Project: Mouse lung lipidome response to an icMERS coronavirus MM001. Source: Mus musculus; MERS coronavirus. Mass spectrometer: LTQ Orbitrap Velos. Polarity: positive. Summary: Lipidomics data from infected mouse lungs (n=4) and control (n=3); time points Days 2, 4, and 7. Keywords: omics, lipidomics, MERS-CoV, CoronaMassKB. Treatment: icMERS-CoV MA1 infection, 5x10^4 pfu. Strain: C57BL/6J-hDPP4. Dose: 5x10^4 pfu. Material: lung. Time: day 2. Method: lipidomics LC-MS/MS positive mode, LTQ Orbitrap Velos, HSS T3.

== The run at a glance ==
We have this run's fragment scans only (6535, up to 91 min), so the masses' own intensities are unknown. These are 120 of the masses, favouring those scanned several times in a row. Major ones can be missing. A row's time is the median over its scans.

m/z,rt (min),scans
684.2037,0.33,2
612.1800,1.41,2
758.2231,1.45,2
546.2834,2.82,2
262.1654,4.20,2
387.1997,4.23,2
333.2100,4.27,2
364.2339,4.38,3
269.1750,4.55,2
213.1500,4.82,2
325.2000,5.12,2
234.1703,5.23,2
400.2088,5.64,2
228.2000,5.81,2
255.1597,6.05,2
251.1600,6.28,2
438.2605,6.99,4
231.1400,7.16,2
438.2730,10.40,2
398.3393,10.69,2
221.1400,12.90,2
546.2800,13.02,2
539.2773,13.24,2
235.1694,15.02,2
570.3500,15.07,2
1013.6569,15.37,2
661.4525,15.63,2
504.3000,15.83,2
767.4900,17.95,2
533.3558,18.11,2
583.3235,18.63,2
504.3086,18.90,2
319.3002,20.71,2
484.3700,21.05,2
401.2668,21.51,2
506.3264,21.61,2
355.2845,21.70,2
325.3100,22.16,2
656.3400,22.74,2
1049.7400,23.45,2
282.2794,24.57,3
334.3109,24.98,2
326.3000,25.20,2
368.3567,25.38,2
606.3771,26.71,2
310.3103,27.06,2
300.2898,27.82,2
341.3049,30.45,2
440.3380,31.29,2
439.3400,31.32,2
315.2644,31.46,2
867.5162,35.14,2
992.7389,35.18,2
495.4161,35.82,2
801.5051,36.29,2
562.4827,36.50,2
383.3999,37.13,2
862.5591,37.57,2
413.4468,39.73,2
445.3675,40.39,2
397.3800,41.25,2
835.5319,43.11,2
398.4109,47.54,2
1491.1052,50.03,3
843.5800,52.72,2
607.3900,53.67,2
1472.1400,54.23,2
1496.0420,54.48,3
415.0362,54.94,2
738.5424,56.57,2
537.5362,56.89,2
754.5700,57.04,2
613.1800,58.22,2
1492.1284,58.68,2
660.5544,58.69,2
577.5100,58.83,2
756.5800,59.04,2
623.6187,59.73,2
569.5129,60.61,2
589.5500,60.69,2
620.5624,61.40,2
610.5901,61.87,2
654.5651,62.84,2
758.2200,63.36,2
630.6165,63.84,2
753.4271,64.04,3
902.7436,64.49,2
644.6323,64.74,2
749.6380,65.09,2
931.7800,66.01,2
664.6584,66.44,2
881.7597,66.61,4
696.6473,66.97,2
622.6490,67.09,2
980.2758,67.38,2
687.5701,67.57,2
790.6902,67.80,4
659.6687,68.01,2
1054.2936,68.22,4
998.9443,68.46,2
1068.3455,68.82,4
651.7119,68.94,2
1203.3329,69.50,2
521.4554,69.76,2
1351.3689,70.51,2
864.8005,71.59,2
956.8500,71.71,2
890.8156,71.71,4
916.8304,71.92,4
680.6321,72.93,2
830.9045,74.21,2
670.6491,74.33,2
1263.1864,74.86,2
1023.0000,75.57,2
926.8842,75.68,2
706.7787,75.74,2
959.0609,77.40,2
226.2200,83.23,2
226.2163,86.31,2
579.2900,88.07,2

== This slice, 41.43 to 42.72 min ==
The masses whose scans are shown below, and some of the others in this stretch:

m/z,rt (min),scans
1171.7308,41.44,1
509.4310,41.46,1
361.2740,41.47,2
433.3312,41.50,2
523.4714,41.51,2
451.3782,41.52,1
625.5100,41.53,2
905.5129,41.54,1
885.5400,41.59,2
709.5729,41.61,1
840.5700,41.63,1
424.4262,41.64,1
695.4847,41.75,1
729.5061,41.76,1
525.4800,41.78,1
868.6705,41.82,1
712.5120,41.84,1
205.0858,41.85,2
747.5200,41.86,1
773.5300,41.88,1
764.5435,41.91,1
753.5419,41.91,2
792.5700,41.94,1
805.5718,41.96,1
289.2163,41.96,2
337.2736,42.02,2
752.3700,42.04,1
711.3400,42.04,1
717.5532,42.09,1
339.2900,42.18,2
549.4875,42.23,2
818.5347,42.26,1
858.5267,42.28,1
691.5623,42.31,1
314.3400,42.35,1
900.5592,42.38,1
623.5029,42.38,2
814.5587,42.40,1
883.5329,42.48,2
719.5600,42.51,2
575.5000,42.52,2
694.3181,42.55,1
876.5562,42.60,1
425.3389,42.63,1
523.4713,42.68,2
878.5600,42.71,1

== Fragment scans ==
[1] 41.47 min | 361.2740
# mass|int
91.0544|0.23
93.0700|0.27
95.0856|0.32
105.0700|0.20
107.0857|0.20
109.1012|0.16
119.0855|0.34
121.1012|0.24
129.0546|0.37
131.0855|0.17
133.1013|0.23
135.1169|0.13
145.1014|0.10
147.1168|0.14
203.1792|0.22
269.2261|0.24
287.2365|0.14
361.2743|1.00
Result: Ion formula C23H37O3+; adduct and structure open.

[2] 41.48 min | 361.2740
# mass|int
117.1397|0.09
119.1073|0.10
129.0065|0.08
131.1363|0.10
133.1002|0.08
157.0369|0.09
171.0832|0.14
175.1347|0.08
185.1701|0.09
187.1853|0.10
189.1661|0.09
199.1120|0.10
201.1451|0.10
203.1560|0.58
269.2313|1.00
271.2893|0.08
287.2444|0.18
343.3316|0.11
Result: Tentative composition C23H37O3+. Some main peaks are unassigned, so the spectrum may be mixed.

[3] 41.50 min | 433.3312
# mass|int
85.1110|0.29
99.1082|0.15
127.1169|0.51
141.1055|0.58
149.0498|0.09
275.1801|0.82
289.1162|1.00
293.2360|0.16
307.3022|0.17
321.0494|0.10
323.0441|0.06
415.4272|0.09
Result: Tentative composition C27H45O4+. A better scan would help confirm this. Some main peaks are unassigned, so the spectrum may be mixed.

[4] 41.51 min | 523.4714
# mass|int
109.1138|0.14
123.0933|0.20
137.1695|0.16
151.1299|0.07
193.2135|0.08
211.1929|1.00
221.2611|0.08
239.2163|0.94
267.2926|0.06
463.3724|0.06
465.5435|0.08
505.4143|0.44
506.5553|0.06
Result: Ion formula C33H63O4+; adduct and structure open. A better scan would help confirm this.

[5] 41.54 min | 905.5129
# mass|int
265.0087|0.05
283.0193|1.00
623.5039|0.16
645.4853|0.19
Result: Lipid PI 38:6 (C47H79O13P, [M+Na]+); chains and positions are not fixed.

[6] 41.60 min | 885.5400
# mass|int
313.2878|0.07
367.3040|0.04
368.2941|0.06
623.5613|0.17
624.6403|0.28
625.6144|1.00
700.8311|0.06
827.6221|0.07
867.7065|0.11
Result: Tentative composition C47H80O13P+. What was isolated is the M+2 isotope of that ion.

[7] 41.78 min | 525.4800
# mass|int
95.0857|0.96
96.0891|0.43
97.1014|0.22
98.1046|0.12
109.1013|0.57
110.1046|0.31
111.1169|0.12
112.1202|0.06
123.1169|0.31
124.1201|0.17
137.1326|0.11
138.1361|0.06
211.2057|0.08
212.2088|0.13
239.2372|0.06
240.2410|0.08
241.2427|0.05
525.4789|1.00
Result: By mass alone: 123.1169 C9H15+, 111.1169 C8H15+, 109.1013 C8H13+, 97.1014 C7H13+, 95.0857 C7H11+. Formula: undetermined. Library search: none.

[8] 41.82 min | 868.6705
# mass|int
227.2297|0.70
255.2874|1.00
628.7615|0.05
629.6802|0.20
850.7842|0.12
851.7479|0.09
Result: Ion formula C46H94NO13+; adduct and structure open. A better scan would help confirm this. Some main peaks are unassigned, so the spectrum may be mixed.

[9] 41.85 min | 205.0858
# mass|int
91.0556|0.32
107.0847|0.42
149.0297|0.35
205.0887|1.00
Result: Tentative composition C12H13O3+.

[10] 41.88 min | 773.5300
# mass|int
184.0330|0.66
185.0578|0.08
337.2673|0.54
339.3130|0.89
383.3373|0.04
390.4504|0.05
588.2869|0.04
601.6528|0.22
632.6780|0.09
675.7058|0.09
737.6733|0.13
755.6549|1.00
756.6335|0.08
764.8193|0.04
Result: Tentative composition C42H78O10P+. Some main peaks are unassigned, so the spectrum may be mixed.

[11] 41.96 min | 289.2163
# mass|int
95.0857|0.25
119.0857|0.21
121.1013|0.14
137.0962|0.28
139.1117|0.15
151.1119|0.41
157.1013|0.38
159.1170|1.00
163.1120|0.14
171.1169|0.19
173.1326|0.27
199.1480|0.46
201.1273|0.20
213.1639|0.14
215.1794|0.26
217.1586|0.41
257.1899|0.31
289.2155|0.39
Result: Ion formula C19H29O2+; adduct and structure open.
Candidates for C19H28O2 [M+H]+, with the chance of each:
- 0.09 COCC1CCC2C1=CC1(C)CCC(C)=C1CC(=O)C2C
- 0.06 CC(=O)C=CC=C(C)C=CCC1=C(C)CC(O)CC1(C)C
- 0.85 not listed

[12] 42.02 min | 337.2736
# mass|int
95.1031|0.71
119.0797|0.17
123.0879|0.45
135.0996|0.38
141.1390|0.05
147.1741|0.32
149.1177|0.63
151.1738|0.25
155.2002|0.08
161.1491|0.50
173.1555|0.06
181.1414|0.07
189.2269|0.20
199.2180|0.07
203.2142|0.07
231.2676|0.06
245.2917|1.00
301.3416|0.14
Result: Ion formula C21H37O3+; adduct and structure open. A better scan would help confirm this.

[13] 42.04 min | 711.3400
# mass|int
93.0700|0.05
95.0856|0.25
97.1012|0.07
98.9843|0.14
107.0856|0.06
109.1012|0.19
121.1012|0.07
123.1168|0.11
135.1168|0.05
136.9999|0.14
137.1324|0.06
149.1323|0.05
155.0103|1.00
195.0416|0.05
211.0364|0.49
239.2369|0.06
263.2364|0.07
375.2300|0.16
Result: By mass alone: 123.1168 C9H15+, 121.1012 C9H13+, 109.1012 C8H13+, 97.1012 C7H13+, 95.0856 C7H11+. Ranked ion formulas (unconfirmed): C30H56NaO17+, score 0.17. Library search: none.

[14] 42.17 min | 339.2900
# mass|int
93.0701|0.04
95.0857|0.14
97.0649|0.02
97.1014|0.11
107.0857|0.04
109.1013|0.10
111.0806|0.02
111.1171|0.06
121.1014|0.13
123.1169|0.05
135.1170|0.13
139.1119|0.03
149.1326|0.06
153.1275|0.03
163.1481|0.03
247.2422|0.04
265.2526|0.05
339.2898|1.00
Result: C21H39O3+; most likely C21H40O4 as [M+H-H2O]+. No structure assigned.

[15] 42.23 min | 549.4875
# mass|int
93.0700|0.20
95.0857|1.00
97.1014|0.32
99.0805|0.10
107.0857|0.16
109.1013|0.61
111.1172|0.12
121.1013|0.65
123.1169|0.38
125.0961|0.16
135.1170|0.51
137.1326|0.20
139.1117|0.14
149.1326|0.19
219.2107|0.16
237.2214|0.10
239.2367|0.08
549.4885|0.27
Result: C35H65O4+; most likely C35H66O5 as [M+H-H2O]+. No structure assigned. Class: Glycerolipids.

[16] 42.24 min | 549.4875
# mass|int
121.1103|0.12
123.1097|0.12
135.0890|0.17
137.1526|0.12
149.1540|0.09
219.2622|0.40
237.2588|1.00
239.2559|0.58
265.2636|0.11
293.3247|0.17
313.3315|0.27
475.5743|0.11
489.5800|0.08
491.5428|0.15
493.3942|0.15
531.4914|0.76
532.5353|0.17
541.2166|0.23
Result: Tentative composition C35H65O4+.

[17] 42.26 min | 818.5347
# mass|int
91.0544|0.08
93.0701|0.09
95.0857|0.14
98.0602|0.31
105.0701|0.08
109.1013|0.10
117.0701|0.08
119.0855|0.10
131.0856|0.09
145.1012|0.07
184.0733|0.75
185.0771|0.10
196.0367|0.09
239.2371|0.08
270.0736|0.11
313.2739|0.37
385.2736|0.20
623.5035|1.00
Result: By mass alone: 131.0856 C10H11+, 119.0855 C9H11+, 109.1013 C8H13+, 95.0857 C7H11+, 93.0701 C7H9+. Formula: undetermined. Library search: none.

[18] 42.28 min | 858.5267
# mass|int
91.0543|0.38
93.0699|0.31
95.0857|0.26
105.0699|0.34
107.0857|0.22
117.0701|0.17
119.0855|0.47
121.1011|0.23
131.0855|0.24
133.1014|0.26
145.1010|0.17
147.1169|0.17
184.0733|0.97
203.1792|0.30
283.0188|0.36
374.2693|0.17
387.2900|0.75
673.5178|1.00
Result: Lipid: PS 42:9 (C48H76NO10P, [M+H]+).

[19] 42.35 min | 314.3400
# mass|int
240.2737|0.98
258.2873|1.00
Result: Tentative composition C20H44NO+. A better scan would help confirm this.

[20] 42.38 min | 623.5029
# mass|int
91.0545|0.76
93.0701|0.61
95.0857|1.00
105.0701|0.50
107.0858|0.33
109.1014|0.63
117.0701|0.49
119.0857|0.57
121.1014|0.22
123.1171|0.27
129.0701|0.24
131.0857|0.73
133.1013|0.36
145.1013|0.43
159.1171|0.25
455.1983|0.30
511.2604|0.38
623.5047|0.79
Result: C41H67O4+; most likely C41H68O5 as [M+H-H2O]+. No structure assigned. Class: Glycerolipids.

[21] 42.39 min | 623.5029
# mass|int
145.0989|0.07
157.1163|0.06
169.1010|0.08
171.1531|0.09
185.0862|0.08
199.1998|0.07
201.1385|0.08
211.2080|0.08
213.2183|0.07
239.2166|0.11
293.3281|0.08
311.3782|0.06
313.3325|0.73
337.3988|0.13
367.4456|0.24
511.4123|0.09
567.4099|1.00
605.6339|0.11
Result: Ion formula C41H67O4+; adduct and structure open. A better scan would help confirm this. Some main peaks are unassigned, so the spectrum may be mixed.

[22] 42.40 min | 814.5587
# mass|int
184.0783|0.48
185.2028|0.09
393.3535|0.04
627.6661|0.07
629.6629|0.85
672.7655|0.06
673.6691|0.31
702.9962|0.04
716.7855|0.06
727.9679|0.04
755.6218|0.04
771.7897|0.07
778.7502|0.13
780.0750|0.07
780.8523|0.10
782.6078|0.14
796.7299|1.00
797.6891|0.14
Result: Tentative composition C44H81NO10P+. Some main peaks are unassigned, so the spectrum may be mixed.

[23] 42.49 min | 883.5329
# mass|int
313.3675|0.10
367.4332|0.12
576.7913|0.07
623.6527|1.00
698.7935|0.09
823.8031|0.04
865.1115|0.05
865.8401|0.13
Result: Ion formula C47H80O13P+; adduct and structure open. A better scan would help confirm this. Some main peaks are unassigned, so the spectrum may be mixed.

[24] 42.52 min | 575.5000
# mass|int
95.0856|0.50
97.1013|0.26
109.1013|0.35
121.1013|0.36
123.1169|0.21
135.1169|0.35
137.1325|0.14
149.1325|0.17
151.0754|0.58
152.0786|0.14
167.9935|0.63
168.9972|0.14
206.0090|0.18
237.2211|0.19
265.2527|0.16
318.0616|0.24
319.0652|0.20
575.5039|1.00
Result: By mass alone: 135.1169 C10H15+, 121.1013 C9H13+, 109.1013 C8H13+, 97.1013 C7H13+, 95.0856 C7H11+. Formula: undetermined. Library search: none.

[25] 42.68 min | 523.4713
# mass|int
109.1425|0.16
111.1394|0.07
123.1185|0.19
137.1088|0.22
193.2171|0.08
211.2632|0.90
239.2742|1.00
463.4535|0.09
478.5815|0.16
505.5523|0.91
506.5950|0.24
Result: Ion formula C33H63O4+; adduct and structure open. A better scan would help confirm this.

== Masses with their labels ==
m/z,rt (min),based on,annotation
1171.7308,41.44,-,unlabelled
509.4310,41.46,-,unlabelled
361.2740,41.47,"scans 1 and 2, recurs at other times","C23H37O3+ (perhaps background, or a peak's tail)"
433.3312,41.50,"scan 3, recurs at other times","tentatively C27H45O4+ (the spectrum may be mixed) (perhaps background, or a peak's tail)"
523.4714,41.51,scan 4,probably C33H63O4+
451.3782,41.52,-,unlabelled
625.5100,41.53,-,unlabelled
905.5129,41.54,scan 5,"PI 38:6, C47H79O13P [M+Na]+"
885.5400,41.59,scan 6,perhaps an isotope peak of C47H80O13P+
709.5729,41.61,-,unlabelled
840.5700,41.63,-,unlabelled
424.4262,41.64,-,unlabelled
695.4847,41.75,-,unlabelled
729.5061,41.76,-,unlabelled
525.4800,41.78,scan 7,unlabelled
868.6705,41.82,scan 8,probably C46H94NO13+ (the spectrum may be mixed)
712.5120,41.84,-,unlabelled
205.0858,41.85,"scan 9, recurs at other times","tentatively C12H13O3+ (perhaps background, or a peak's tail)"
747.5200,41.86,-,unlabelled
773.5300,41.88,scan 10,tentatively C42H78O10P+ (the spectrum may be mixed)
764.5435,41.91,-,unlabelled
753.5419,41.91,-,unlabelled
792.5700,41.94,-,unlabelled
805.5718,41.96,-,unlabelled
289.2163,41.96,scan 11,C19H29O2+
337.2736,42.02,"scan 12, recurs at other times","probably C21H37O3+ (perhaps background, or a peak's tail)"
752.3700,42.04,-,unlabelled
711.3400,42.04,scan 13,unlabelled
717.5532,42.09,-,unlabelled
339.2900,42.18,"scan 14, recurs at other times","probably C21H40O4 [M+H-H2O]+ (perhaps background, or a peak's tail)"
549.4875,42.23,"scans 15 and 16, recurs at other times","probably C35H66O5 [M+H-H2O]+ (perhaps background, or a peak's tail)"
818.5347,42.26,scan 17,unlabelled
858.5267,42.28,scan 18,"PS 42:9, C48H76NO10P [M+H]+"
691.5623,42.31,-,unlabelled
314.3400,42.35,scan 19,tentatively C20H44NO+
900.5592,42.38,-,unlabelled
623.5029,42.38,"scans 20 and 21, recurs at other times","probably C41H68O5 [M+H-H2O]+ (perhaps background, or a peak's tail)"
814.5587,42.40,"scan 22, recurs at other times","tentatively C44H81NO10P+ (the spectrum may be mixed) (perhaps background, or a peak's tail)"
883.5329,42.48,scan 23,probably C47H80O13P+ (the spectrum may be mixed)
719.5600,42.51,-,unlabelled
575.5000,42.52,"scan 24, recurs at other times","unlabelled (perhaps background, or a peak's tail)"
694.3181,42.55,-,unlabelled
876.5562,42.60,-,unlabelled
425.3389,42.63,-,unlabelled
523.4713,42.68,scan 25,probably C33H63O4+
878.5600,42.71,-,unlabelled